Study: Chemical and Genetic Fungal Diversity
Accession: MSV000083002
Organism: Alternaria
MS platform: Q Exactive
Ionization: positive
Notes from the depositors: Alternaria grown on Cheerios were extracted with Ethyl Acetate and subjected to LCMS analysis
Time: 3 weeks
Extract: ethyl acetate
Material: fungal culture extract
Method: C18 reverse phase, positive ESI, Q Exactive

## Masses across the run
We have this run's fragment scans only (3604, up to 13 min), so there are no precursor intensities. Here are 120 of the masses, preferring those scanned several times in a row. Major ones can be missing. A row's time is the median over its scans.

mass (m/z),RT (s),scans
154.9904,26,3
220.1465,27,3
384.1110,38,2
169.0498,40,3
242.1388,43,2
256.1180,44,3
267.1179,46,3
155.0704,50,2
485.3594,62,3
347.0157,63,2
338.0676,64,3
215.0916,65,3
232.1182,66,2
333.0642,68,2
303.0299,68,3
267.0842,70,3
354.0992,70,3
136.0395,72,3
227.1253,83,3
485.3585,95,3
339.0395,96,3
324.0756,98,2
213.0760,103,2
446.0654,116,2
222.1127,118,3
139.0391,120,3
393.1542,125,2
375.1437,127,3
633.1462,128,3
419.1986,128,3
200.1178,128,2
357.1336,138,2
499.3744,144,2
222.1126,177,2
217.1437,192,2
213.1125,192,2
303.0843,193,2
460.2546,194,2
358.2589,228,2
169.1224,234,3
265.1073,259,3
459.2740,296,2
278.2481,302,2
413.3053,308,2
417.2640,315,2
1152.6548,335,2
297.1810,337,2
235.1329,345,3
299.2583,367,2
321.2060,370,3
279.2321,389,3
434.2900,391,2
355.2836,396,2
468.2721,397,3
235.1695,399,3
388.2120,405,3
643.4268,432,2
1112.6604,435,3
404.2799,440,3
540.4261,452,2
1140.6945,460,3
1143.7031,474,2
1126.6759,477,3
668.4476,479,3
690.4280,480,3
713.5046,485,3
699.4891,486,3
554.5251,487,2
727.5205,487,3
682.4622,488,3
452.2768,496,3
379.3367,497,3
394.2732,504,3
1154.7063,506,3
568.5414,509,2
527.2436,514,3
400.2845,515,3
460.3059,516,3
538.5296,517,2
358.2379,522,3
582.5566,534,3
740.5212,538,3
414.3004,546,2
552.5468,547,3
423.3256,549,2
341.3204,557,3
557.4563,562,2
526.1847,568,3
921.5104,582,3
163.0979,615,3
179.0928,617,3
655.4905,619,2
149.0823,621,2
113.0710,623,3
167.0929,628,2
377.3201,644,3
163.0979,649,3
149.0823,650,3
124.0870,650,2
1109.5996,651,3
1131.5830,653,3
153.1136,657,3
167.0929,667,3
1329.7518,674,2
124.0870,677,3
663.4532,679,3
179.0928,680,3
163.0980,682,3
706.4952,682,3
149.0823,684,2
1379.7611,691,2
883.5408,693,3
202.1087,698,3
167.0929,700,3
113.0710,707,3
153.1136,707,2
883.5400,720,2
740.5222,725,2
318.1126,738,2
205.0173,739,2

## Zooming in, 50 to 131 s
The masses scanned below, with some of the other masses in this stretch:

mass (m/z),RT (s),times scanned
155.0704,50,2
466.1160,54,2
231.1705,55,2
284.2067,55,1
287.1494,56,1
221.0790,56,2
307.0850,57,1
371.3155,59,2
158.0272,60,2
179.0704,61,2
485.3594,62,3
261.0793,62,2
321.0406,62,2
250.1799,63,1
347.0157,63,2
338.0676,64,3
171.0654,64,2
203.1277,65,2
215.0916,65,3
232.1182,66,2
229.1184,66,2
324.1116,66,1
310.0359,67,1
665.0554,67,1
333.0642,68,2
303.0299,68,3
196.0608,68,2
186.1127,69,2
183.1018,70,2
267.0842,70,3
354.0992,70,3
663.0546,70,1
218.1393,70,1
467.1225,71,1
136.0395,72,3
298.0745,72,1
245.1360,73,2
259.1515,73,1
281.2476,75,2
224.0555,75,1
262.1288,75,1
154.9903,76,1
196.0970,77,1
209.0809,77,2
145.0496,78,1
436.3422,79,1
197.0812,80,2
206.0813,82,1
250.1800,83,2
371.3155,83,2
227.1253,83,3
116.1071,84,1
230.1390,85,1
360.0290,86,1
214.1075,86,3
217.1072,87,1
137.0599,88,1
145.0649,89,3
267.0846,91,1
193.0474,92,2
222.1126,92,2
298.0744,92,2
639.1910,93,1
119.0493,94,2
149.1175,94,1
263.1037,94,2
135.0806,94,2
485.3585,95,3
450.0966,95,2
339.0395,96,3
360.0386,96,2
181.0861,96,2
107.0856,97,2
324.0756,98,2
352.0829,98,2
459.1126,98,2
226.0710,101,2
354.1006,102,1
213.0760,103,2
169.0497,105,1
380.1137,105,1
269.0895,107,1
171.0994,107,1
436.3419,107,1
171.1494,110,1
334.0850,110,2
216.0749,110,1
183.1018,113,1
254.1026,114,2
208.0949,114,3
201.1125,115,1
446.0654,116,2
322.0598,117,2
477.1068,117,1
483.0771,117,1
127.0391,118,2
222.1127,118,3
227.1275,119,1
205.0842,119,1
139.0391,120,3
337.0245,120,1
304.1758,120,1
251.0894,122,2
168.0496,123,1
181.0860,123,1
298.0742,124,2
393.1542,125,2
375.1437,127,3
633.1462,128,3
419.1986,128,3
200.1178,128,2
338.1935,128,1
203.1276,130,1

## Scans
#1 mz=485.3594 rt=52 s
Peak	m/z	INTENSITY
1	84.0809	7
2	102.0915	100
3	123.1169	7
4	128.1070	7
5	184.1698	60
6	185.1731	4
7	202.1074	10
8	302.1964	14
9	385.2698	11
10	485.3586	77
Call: Ion C26H49N2O6+, likely [M+H]+ of C26H48N2O6; structure open. Likely class: Piperidines.
Possible structures for C26H48N2O6 [M+H]+ (probability):
- CC1(C)CC(OC(=O)CCC(=O)OC2CC(C)(C)N(CCO)C(C)(C)C2)CC(C)(C)N1CCO (0.49)
- CCON1C(C)(C)CC(OC(=O)CCC(=O)OC2CC(C)(C)N(OCC)C(C)(C)C2)CC1(C)C (0.05)
- other (0.46)
Peak formulas, by exact mass:
- 84.0809 C5H10N+
- 102.0915 C5H12NO+
- 123.1169 C9H15+
- 128.1070 C7H14NO+
- 184.1698 C11H22NO+
- 202.1074 C9H16NO4+
- 302.1964 C15H28NO5+
- 385.2698 C20H37N2O5+
- 485.3586 precursor

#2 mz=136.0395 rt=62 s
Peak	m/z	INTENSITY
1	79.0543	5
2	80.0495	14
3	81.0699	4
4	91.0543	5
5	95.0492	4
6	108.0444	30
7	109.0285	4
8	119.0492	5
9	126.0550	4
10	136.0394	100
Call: Composition C7H6NO2+; not identified further. Possibly formed in the source.
Peak formulas, by exact mass:
- 80.0495 C5H6N+ (C2O2 lost)
- 108.0444 C6H6NO+ (CO lost)
- 109.0285 C6H5O2+ (HCN lost)
- 136.0394 precursor

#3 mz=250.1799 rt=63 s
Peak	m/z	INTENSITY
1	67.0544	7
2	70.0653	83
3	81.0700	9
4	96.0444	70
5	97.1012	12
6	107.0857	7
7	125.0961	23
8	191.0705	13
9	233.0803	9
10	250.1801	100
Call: Ion C15H24NO2+, likely [M+H]+ of C15H23NO2; structure open.
Possible structures for C15H23NO2 [M+H]+ (probability):
- 1-(2,3-dihydro-1H-pyrrol-1-yl)-2-methyldec-8-ene-1,3-dione, CC=CCCCCC(=O)C(C)C(=O)N1C=CCC1 (0.51)
- other (0.49)
Peak formulas, by exact mass:
- 67.0544 C5H7+
- 70.0653 C4H8N+
- 81.0700 C6H9+
- 96.0444 C5H6NO+
- 97.1012 C7H13+
- 107.0857 C8H11+
- 125.0961 C8H13O+
- 250.1801 precursor

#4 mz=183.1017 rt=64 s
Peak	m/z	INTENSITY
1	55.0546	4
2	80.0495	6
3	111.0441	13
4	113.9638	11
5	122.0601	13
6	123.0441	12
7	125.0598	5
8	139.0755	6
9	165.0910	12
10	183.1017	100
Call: Composition C10H15O3+; not identified further. Possibly formed in the source.
Peak formulas, by exact mass:
- 55.0546 C4H7+
- 111.0441 C6H7O2+ (C4H8O lost)
- 123.0441 C7H7O2+ (C3H8O lost)
- 125.0598 C7H9O2+ (C3H6O lost)
- 139.0755 C8H11O2+ (C2H4O lost)
- 165.0910 C10H13O2+ (H2O lost)
- 183.1017 precursor

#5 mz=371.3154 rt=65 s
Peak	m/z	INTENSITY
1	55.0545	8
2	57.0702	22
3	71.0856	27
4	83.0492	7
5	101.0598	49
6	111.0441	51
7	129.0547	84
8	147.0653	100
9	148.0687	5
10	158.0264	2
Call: Putatively Di(2-ethylhexyl) adipate (C22H42O4, [M+H]+): CCCCC(CC)COC(=O)CCCCC(=O)OCC(CC)CCCC Regioisomers cannot be ruled out by MS2. Class: Fatty Acyls.
Peak formulas, by exact mass:
- 55.0545 C4H7+
- 57.0702 C4H9+
- 71.0856 C5H11+
- 83.0492 C5H7O+
- 101.0598 C5H9O2+
- 111.0441 C6H7O2+
- 129.0547 C6H9O3+
- 147.0653 C6H11O4+

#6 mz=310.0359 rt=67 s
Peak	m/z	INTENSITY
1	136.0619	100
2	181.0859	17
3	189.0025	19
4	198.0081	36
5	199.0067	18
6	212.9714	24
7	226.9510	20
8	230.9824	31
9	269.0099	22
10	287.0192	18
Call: Likely iron adduct ion: FeC12H16NO5+. This scan alone may not settle the call.

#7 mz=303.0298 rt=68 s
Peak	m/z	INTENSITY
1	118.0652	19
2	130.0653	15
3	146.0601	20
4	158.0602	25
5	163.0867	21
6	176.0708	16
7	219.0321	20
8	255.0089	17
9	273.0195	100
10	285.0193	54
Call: Ion C12H13Cl2N2O3+, likely [M+H]+ of C12H12Cl2N2O3; structure open.
Peak formulas, by exact mass:
- 118.0652 C8H8N+
- 130.0653 C9H8N+
- 146.0601 C9H8NO+
- 158.0602 C10H8NO+
- 163.0867 C9H11N2O+
- 176.0708 C10H10NO2+
- 219.0321 C11H8ClN2O+
- 255.0089 C11H9Cl2N2O+ (CH4O2 lost)
- 273.0195 C11H11Cl2N2O2+ (CH2O lost)
- 285.0193 C12H11Cl2N2O2+ (H2O lost)

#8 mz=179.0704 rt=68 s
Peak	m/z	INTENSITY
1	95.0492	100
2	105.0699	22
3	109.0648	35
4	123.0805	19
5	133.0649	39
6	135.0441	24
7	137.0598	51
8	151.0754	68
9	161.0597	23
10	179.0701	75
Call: Composition C10H11O3+; not identified further.
Peak formulas, by exact mass:
- 95.0492 C6H7O+ (C4H4O2 lost)
- 105.0699 C8H9+ (C2H2O3 lost)
- 109.0648 C7H9O+ (C3H2O2 lost)
- 123.0805 C8H11O+ (C2O2 lost)
- 133.0649 C9H9O+ (CH2O2 lost)
- 135.0441 C8H7O2+ (C2H4O lost)
- 137.0598 C8H9O2+ (C2H2O lost)
- 151.0754 C9H11O2+ (CO lost)
- 161.0597 C10H9O2+ (H2O lost)
- 179.0701 precursor

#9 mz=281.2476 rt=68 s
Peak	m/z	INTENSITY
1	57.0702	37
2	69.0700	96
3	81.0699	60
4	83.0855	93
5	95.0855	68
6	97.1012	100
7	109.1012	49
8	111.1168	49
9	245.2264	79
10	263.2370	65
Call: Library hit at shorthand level: FA 18:2 | C18H32O2 | [M+H]+. The chain is known only by its carbons and double bonds. Compound class: fatty acid.
Peak formulas, by exact mass:
- 57.0702 C4H9+
- 69.0700 C5H9+
- 81.0699 C6H9+
- 83.0855 C6H11+
- 95.0855 C7H11+
- 97.1012 C7H13+
- 109.1012 C8H13+
- 111.1168 C8H15+
- 245.2264 C18H29+ (2 H2O lost)
- 263.2370 C18H31O+ (H2O lost)

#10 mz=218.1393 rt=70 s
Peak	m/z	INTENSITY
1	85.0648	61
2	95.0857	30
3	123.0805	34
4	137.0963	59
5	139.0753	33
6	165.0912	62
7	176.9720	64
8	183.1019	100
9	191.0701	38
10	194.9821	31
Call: Ion C10H20NO4+, likely [M+NH4]+ of C10H16O4; structure open.
Peak formulas, by exact mass:
- 85.0648 C5H9O+
- 95.0857 C7H11+
- 123.0805 C8H11O+
- 137.0963 C9H13O+
- 139.0753 C8H11O2+
- 165.0912 C10H13O2+ (2 H2O + NH3 lost)
- 183.1019 C10H15O3+ (H2O + NH3 lost)

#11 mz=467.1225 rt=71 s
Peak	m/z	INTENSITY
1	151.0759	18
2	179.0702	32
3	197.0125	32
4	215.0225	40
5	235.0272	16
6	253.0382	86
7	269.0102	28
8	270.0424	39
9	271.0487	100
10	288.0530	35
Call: C17H17F2N8O6+ fits the precursor's mass; [M+H]+ of C17H16F2N8O6. Structure not assigned.
Peak formulas, by exact mass:
- 179.0702 C10H11O3+

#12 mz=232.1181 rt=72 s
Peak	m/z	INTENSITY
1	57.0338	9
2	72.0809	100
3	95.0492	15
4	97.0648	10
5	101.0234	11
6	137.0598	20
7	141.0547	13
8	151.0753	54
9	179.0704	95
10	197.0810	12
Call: Composition C10H18NO5+; not identified further.
Peak formulas, by exact mass:
- 57.0338 C3H5O+
- 95.0492 C6H7O+
- 97.0648 C6H9O+
- 101.0234 C4H5O3+
- 137.0598 C8H9O2+
- 141.0547 C7H9O3+ (C3H9NO2 lost)
- 151.0753 C9H11O2+
- 179.0704 C10H11O3+ (2 H2O + NH3 lost)
- 197.0810 C10H13O4+ (H2O + NH3 lost)

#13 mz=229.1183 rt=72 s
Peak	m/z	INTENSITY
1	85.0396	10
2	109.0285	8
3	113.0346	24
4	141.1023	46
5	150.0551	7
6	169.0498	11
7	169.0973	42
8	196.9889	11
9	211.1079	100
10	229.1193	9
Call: Ion C10H17N2O4+, likely [M+H]+ of C10H16N2O4; structure open. Likely class: Carboxylic acids and derivatives.
Possible structures for C10H16N2O4 [M+H]+ (probability):
- CC(C)CC1NC(=O)C(CC(=O)O)NC1=O (0.23)
- other (0.77)
Peak formulas, by exact mass:
- 85.0396 C3H5N2O+
- 109.0285 C6H5O2+
- 113.0346 C4H5N2O2+
- 141.1023 C7H13N2O+ (C3H4O3 lost)
- 150.0551 C8H8NO2+
- 169.0498 C8H9O4+ (C2H8N2 lost)
- 169.0973 C8H13N2O2+ (C2H4O2 lost)
- 211.1079 C10H15N2O3+ (H2O lost)
- 229.1193 precursor

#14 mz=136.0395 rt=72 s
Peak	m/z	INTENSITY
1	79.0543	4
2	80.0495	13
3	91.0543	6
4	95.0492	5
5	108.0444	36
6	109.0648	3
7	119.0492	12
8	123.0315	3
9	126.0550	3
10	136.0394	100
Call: Composition C7H6NO2+; not identified further. Likely class: Benzene and substituted derivatives. Possibly formed in the source.
Peak formulas, by exact mass:
- 80.0495 C5H6N+ (C2O2 lost)
- 108.0444 C6H6NO+ (CO lost)
- 136.0394 precursor

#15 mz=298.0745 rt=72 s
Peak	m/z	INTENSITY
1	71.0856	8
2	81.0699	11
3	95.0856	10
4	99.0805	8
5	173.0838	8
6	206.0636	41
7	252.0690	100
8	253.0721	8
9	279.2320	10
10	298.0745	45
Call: Ion C13H16NO5S+, likely [M+H]+ of C13H15NO5S; structure open.
Peak formulas, by exact mass:
- 71.0856 C5H11+
- 81.0699 C6H9+
- 95.0856 C7H11+
- 99.0805 C6H11O+
- 206.0636 C11H12NOS+ (C2H4O4 lost)
- 252.0690 C12H14NO3S+ (CH2O2 lost)
- 298.0745 precursor

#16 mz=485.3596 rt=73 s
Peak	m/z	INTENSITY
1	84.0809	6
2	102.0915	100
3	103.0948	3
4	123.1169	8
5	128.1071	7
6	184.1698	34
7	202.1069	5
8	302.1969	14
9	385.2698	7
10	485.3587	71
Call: Ion C26H49N2O6+, likely [M+H]+ of C26H48N2O6; structure open.
Possible structures for C26H48N2O6 [M+H]+ (probability):
- CC1(C)CC(OC(=O)CCC(=O)OC2CC(C)(C)N(CCO)C(C)(C)C2)CC(C)(C)N1CCO (0.49)
- CCON1C(C)(C)CC(OC(=O)CCC(=O)OC2CC(C)(C)N(OCC)C(C)(C)C2)CC1(C)C (0.05)
- other (0.46)
Peak formulas, by exact mass:
- 84.0809 C5H10N+
- 102.0915 C5H12NO+
- 123.1169 C9H15+
- 128.1071 C7H14NO+
- 184.1698 C11H22NO+
- 202.1069 C9H16NO4+
- 302.1969 C15H28NO5+
- 385.2698 C20H37N2O5+
- 485.3587 precursor

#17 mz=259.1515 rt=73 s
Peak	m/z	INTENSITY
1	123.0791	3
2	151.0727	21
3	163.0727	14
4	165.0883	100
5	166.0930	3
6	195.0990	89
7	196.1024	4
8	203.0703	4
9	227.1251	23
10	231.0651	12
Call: Ion C9H19N6O3+, likely [M+H]+ of C9H18N6O3; structure open. Likely class: Triazines.
Possible structures for C9H18N6O3 [M+H]+ (probability):
- COCNc1nc(NCOC)nc(NCOC)n1 (0.45)
- COCNc1nc(N)nc(N(COC)COC)n1 (0.24)
- other (0.31)
Peak formulas, by exact mass:
- 163.0727 C6H7N6+
- 165.0883 C6H9N6+
- 195.0990 C7H11N6O+
- 227.1251 C8H15N6O2+ (CH4O lost)

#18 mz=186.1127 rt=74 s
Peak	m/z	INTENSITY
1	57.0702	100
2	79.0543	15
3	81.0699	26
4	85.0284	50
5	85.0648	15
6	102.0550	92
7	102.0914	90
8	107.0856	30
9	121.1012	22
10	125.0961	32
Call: Composition C9H16NO3+; not identified further.
Peak formulas, by exact mass:
- 57.0702 C4H9+
- 79.0543 C6H7+
- 81.0699 C6H9+
- 85.0284 C4H5O2+
- 85.0648 C5H9O+
- 102.0550 C4H8NO2+ (C5H8O lost)
- 102.0914 C5H12NO+ (C4H4O2 lost)
- 107.0856 C8H11+ (CH5NO3 lost)
- 125.0961 C8H13O+ (CH3NO2 lost)

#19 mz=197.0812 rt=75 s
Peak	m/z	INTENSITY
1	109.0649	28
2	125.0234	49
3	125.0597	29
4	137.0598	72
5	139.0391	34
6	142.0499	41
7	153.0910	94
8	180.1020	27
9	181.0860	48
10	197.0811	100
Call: Composition C10H13O4+; not identified further.
Peak formulas, by exact mass:
- 109.0649 C7H9O+ (C3H4O3 lost)
- 125.0234 C6H5O3+ (C4H8O lost)
- 125.0597 C7H9O2+ (C3H4O2 lost)
- 137.0598 C8H9O2+ (C2H4O2 lost)
- 139.0391 C7H7O3+ (C3H6O lost)
- 153.0910 C9H13O2+ (CO2 lost)
- 197.0811 precursor

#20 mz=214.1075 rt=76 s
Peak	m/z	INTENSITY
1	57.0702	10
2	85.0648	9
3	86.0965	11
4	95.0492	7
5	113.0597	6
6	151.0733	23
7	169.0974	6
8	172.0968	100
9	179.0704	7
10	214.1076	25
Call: Composition C10H16NO4+; not identified further.
Peak formulas, by exact mass:
- 57.0702 C4H9+
- 85.0648 C5H9O+
- 86.0965 C5H12N+
- 95.0492 C6H7O+
- 113.0597 C6H9O2+
- 172.0968 C8H14NO3+ (C2H2O lost)
- 179.0704 C10H11O3+ (H2O + NH3 lost)
- 214.1076 precursor

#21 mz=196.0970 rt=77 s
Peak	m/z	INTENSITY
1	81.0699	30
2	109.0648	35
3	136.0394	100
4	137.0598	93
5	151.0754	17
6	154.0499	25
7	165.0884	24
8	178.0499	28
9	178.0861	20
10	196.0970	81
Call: Composition C10H14NO3+; not identified further.
Peak formulas, by exact mass:
- 81.0699 C6H9+
- 109.0648 C7H9O+ (C3H5NO2 lost)
- 136.0394 C7H6NO2+ (C3H8O lost)
- 137.0598 C8H9O2+ (C2H5NO lost)
- 151.0754 C9H11O2+ (CH3NO lost)
- 154.0499 C7H8NO3+ (C3H6 lost)
- 178.0861 C10H12NO2+ (H2O lost)
- 196.0970 precursor

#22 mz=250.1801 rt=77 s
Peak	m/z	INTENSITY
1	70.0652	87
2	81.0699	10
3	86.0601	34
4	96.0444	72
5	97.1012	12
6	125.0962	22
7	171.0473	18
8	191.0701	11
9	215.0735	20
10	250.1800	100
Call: Composition C15H24NO2+; not identified further.
Possible structures for C15H23NO2 [M+H]+ (probability):
- 1-(2,3-dihydro-1H-pyrrol-1-yl)-2-methyldec-8-ene-1,3-dione, CC=CCCCCC(=O)C(C)C(=O)N1C=CCC1 (0.18)
- other (0.82)
Peak formulas, by exact mass:
- 70.0652 C4H8N+
- 81.0699 C6H9+
- 86.0601 C4H8NO+
- 96.0444 C5H6NO+
- 97.1012 C7H13+
- 125.0962 C8H13O+
- 250.1800 precursor

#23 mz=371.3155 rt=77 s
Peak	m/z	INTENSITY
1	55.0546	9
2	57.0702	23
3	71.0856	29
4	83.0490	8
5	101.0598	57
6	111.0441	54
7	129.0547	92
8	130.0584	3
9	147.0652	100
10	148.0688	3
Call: [M+H]+ of Di(2-ethylhexyl) adipate (C22H42O4); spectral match. CCCCC(CC)COC(=O)CCCCC(=O)OCC(CC)CCCC.
Peak formulas, by exact mass:
- 55.0546 C4H7+
- 57.0702 C4H9+
- 71.0856 C5H11+
- 83.0490 C5H7O+
- 101.0598 C5H9O2+
- 111.0441 C6H7O2+
- 129.0547 C6H9O3+
- 147.0652 C6H11O4+

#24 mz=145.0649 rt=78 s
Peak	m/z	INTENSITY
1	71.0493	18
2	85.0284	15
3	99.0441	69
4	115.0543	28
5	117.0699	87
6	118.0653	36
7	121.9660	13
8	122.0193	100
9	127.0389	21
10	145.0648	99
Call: Composition C10H9O+; not identified further.

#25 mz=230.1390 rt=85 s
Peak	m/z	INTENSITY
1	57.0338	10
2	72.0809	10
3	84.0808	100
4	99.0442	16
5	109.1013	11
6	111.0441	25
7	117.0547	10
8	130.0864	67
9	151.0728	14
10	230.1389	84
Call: Ion C11H20NO4+, likely [M+H]+ of C11H19NO4; structure open.
Peak formulas, by exact mass:
- 57.0338 C3H5O+
- 72.0809 C4H10N+
- 84.0808 C5H10N+
- 99.0442 C5H7O2+
- 109.1013 C8H13+
- 111.0441 C6H7O2+
- 117.0547 C5H9O3+
- 130.0864 C6H12NO2+
- 230.1389 precursor

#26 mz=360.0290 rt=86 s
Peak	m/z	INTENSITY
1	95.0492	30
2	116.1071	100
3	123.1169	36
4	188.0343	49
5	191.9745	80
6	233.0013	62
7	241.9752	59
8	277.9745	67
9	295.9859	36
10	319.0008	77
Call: Fragments with one fitting formula: 123.1169 C9H15+, 116.1071 C6H14NO+, 95.0492 C6H7O+.

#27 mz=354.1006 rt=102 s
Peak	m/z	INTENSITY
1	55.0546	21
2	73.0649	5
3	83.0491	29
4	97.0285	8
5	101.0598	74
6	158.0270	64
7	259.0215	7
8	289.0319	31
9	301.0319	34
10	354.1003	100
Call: Fragments with one fitting formula: 101.0598 C5H9O2+, 97.0285 C5H5O2+, 83.0491 C5H7O+, 73.0649 C4H9O+, 55.0546 C4H7+.

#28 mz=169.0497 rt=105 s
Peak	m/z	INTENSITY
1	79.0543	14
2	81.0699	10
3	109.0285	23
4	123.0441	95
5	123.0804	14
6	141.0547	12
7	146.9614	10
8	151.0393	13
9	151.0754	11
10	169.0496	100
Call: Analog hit: 2-(hydroxymethyl)benzoic acid | O=C(O)c1ccccc1CO | [M+H]+ | delta +15.9949 | +O. 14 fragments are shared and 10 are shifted. So [M+H]+ of C8H8O4. The link is tentative.
Peak formulas, by exact mass:
- 79.0543 C6H7+ (C2H2O4 lost)
- 81.0699 C6H9+ (C2O4 lost)
- 109.0285 C6H5O2+ (C2H4O2 lost)
- 123.0441 C7H7O2+ (CH2O2 lost)
- 141.0547 C7H9O3+ (CO lost)
- 151.0393 C8H7O3+ (H2O lost)
- 169.0496 precursor

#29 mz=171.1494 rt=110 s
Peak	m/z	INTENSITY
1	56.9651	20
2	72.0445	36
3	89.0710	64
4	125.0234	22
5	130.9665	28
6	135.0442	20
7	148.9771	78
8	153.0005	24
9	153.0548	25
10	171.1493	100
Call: Composition C9H19N2O+; not identified further. This scan alone may not settle the call.

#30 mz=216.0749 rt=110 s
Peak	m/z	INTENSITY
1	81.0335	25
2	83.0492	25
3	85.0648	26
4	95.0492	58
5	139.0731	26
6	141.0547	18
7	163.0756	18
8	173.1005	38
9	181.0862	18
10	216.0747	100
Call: Fragments with one fitting formula: 141.0547 C7H9O3+, 95.0492 C6H7O+, 85.0648 C5H9O+, 83.0492 C5H7O+, 81.0335 C5H5O+.

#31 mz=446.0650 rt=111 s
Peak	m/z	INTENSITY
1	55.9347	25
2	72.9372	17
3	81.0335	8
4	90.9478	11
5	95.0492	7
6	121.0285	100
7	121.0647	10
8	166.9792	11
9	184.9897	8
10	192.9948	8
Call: Tentative formulas, best first: C19H16N3O8S+ 0.27. Fragments with one fitting formula: 121.0647 C8H9O+, 95.0492 C6H7O+, 81.0335 C5H5O+.

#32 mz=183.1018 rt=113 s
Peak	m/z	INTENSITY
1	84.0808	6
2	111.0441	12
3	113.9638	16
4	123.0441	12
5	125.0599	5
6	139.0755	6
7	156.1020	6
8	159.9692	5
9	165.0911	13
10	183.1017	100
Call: Neutral losses: H2O to 165.0911. Fragments with one fitting formula: 125.0599 C7H9O2+, 123.0441 C7H7O2+, 111.0441 C6H7O2+.

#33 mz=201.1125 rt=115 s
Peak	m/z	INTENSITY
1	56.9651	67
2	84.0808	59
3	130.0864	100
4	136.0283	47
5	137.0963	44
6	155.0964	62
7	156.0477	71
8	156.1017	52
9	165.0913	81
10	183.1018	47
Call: Neutral losses: H2O to 183.1018, 2 H2O to 165.0913, CH2O2 + H2O to 137.0963. Fragments with one fitting formula: 137.0963 C9H13O+, 130.0864 C6H12NO2+, 84.0808 C5H10N+.

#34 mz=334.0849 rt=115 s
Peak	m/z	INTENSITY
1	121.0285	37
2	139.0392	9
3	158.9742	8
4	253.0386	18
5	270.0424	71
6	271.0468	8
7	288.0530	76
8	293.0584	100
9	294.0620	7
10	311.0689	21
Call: Fragments with one fitting formula: 139.0392 C7H7O3+.

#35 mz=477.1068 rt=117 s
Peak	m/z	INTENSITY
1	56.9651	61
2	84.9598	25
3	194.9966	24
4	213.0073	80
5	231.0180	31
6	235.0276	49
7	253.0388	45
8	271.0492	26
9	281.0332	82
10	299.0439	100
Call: Reads as metal adduct ion.

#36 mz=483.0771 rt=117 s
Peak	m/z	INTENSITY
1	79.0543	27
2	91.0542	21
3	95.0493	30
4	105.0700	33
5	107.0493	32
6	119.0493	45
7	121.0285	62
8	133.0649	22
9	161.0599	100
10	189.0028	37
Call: The ion is best explained as C20H19O14+.
Peak formulas, by exact mass:
- 79.0543 C6H7+
- 91.0542 C7H7+
- 95.0493 C6H7O+
- 105.0700 C8H9+
- 107.0493 C7H7O+
- 119.0493 C8H7O+
- 121.0285 C7H5O2+
- 133.0649 C9H9O+
- 161.0599 C10H9O2+
- 189.0028 C6H5O7+

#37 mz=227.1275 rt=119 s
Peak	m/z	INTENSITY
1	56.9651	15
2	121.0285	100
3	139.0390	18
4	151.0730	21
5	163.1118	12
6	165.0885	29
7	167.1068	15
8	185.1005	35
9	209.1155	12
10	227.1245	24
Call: Neutral losses: C2H4O2 to 167.1068, CH2O2 + H2O to 163.1118. Fragments with one fitting formula: 163.1118 C11H15O+, 139.0390 C7H7O3+.

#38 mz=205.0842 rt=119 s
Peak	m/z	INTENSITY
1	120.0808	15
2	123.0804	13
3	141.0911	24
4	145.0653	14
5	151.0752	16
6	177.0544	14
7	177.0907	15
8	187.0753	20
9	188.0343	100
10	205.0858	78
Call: Fragments with one fitting formula: 141.0911 C8H13O2+, 123.0804 C8H11O+.

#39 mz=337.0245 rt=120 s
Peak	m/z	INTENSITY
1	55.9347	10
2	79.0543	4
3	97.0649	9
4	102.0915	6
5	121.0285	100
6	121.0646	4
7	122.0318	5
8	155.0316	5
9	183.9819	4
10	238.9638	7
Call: Likely iron adduct ion: FeC13H15NO6+. This scan alone may not settle the call.

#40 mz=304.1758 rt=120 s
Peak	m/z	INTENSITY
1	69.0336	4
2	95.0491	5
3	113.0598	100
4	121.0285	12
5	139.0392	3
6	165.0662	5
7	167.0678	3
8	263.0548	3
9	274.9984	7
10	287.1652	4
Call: [M+NH4]+ of C14H22O6; a weak lead is C=C(C)C(=O)OCCOCCOCCOC(=O)C(=C)C or something close to it.
Possible structures for C14H22O6 [M+NH4]+ (probability):
- C=C(C)C(=O)OCCOCCOCCOC(=O)C(=C)C (0.42)
- other (0.58)
Peak formulas, by exact mass:
- 95.0491 C6H7O+
- 113.0598 C6H9O2+
- 121.0285 C7H5O2+

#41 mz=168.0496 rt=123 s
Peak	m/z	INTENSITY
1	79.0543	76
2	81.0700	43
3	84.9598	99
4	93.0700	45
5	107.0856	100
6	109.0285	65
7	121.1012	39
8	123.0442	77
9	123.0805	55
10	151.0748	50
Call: Fragments with one fitting formula: 93.0700 C7H9+, 81.0700 C6H9+, 79.0543 C6H7+.

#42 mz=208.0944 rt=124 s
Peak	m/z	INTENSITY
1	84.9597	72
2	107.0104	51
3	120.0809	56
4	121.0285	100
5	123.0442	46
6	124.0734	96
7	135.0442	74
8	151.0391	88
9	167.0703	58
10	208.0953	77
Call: Composition C9H15NNaO3+; not identified further. Another ion of the same compound would help confirm this.
Peak formulas, by exact mass:
- 107.0104 C4H4NaO2+
- 120.0809 C8H10N+
- 121.0285 C7H5O2+
- 123.0442 C7H7O2+
- 124.0734 C5H11NNaO+ (C4H4O2 lost)
- 135.0442 C8H7O2+
- 167.0703 C9H11O3+
- 208.0953 precursor

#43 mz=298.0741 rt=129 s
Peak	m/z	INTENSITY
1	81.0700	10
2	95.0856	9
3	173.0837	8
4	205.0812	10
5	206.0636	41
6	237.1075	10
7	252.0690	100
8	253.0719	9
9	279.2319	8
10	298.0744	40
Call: Ion C13H16NO5S+, likely [M+H]+ of C13H15NO5S; structure open.
Peak formulas, by exact mass:
- 81.0700 C6H9+
- 95.0856 C7H11+
- 206.0636 C11H12NOS+ (C2H4O4 lost)
- 252.0690 C12H14NO3S+ (CH2O2 lost)
- 298.0744 precursor

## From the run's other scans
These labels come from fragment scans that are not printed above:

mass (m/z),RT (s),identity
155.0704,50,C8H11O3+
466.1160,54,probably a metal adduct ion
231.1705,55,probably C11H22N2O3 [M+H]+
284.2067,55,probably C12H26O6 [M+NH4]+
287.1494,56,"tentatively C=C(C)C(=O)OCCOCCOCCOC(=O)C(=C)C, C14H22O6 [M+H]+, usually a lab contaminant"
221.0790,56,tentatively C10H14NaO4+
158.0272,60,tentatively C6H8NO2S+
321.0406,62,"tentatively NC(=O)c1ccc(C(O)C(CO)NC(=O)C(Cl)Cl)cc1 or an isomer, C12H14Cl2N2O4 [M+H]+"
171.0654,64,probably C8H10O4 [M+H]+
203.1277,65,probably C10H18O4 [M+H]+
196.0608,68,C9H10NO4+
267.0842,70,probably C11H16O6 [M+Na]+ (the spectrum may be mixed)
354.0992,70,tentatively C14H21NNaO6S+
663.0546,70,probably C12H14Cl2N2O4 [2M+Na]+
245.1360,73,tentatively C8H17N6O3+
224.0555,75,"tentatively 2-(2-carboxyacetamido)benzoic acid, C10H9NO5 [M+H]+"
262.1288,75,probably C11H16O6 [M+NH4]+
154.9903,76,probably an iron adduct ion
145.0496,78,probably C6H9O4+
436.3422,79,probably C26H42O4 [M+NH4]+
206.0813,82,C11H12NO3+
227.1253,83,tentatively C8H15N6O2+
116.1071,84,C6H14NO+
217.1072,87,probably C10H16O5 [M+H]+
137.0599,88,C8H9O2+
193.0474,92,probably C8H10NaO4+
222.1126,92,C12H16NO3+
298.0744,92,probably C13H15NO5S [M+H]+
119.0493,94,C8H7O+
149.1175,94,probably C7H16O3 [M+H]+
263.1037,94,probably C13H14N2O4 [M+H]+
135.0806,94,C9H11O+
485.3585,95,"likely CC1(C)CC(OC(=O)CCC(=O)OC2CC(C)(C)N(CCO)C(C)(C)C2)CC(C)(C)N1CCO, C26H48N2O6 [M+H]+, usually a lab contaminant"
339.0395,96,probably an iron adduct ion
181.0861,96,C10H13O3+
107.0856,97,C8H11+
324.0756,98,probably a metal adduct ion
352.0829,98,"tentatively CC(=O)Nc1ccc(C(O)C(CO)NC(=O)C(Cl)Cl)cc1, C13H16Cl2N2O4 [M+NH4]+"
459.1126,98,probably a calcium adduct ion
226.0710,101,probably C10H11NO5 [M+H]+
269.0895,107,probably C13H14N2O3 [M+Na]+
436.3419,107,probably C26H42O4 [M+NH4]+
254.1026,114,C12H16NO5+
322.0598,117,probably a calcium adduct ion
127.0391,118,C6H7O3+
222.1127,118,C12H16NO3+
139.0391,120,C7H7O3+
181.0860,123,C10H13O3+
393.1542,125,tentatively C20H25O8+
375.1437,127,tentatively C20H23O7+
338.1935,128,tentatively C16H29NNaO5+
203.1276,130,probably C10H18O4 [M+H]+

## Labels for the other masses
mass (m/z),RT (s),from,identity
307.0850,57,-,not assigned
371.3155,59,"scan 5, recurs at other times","putatively Di(2-ethylhexyl) adipate, C22H42O4 [M+H]+, usually a lab contaminant (perhaps background, or a peak's tail)"
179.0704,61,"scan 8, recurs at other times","C10H11O3+ (perhaps background, or a peak's tail)"
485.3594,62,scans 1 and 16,probably C26H48N2O6 [M+H]+
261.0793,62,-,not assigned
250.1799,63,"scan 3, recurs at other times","probably C15H23NO2 [M+H]+ (perhaps background, or a peak's tail)"
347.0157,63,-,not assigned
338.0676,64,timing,probably [M+NH4]+ of the molecule that gives 321.0406 (tentatively NC(=O)c1ccc(C(O)C(CO)NC(=O)C(Cl)Cl)cc1 or an isomer)
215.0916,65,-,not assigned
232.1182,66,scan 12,C10H18NO5+
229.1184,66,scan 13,probably C10H16N2O4 [M+H]+
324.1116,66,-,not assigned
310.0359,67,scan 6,probably an iron adduct ion
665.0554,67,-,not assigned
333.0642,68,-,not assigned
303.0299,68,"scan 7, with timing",probably [M+H-H2O]+ of the molecule that gives 663.0546 (C12H14Cl2N2O4)
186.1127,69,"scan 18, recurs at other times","C9H16NO3+ (perhaps background, or a peak's tail)"
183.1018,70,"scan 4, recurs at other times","C10H15O3+ (perhaps background, or a peak's tail)"
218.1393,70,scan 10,probably C10H16O4 [M+NH4]+
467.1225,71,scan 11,probably C17H16F2N8O6 [M+H]+
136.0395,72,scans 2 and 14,C7H6NO2+
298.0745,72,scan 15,probably C13H15NO5S [M+H]+
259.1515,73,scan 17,probably C9H18N6O3 [M+H]+
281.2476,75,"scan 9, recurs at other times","putatively FA 18:2, C18H32O2 [M+H]+ (perhaps background, or a peak's tail)"
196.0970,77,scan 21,C10H14NO3+
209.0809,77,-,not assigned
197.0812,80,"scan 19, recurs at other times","C10H13O4+ (perhaps background, or a peak's tail)"
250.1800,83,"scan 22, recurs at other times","C15H24NO2+ (perhaps background, or a peak's tail)"
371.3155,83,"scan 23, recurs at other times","putatively Di(2-ethylhexyl) adipate, C22H42O4 [M+H]+, usually a lab contaminant (perhaps background, or a peak's tail)"
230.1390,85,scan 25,probably C11H19NO4 [M+H]+
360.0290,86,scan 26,not assigned
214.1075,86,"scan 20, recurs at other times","C10H16NO4+ (perhaps background, or a peak's tail)"
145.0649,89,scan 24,probably C10H9O+
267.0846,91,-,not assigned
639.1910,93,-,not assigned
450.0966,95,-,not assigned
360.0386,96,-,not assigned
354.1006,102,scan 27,not assigned
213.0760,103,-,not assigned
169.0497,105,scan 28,probably C8H8O4 [M+H]+
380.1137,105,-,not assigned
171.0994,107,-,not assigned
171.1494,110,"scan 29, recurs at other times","probably C9H19N2O+ (perhaps background, or a peak's tail)"
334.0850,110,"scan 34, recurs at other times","not assigned (perhaps background, or a peak's tail)"
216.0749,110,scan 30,not assigned
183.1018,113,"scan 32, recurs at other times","not assigned (perhaps background, or a peak's tail)"
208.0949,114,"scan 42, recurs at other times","probably C9H15NNaO3+ (perhaps background, or a peak's tail)"
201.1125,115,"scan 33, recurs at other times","not assigned (perhaps background, or a peak's tail)"
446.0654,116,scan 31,not assigned
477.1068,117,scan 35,probably a metal adduct ion
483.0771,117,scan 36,C20H19O14+
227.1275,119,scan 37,not assigned
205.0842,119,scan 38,not assigned
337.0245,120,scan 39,probably an iron adduct ion
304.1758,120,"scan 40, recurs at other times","tentatively C=C(C)C(=O)OCCOCCOCCOC(=O)C(=C)C or an isomer, C14H22O6 [M+NH4]+, usually a lab contaminant (perhaps background, or a peak's tail)"
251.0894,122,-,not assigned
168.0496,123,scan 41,not assigned
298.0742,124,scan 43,probably C13H15NO5S [M+H]+
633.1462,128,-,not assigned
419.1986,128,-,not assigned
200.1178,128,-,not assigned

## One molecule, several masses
- At 62 s, 2 masses probably come from one molecule, tentatively NC(=O)c1ccc(C(O)C(CO)NC(=O)C(Cl)Cl)cc1 or an isomer (C12H14Cl2N2O4): 321.0406 [M+H]+ and 338.0676 [M+NH4]+.
- At 70 s, 2 masses probably come from one molecule, C12H14Cl2N2O4: 663.0546 [2M+Na]+ and 303.0299 [M+H-H2O]+.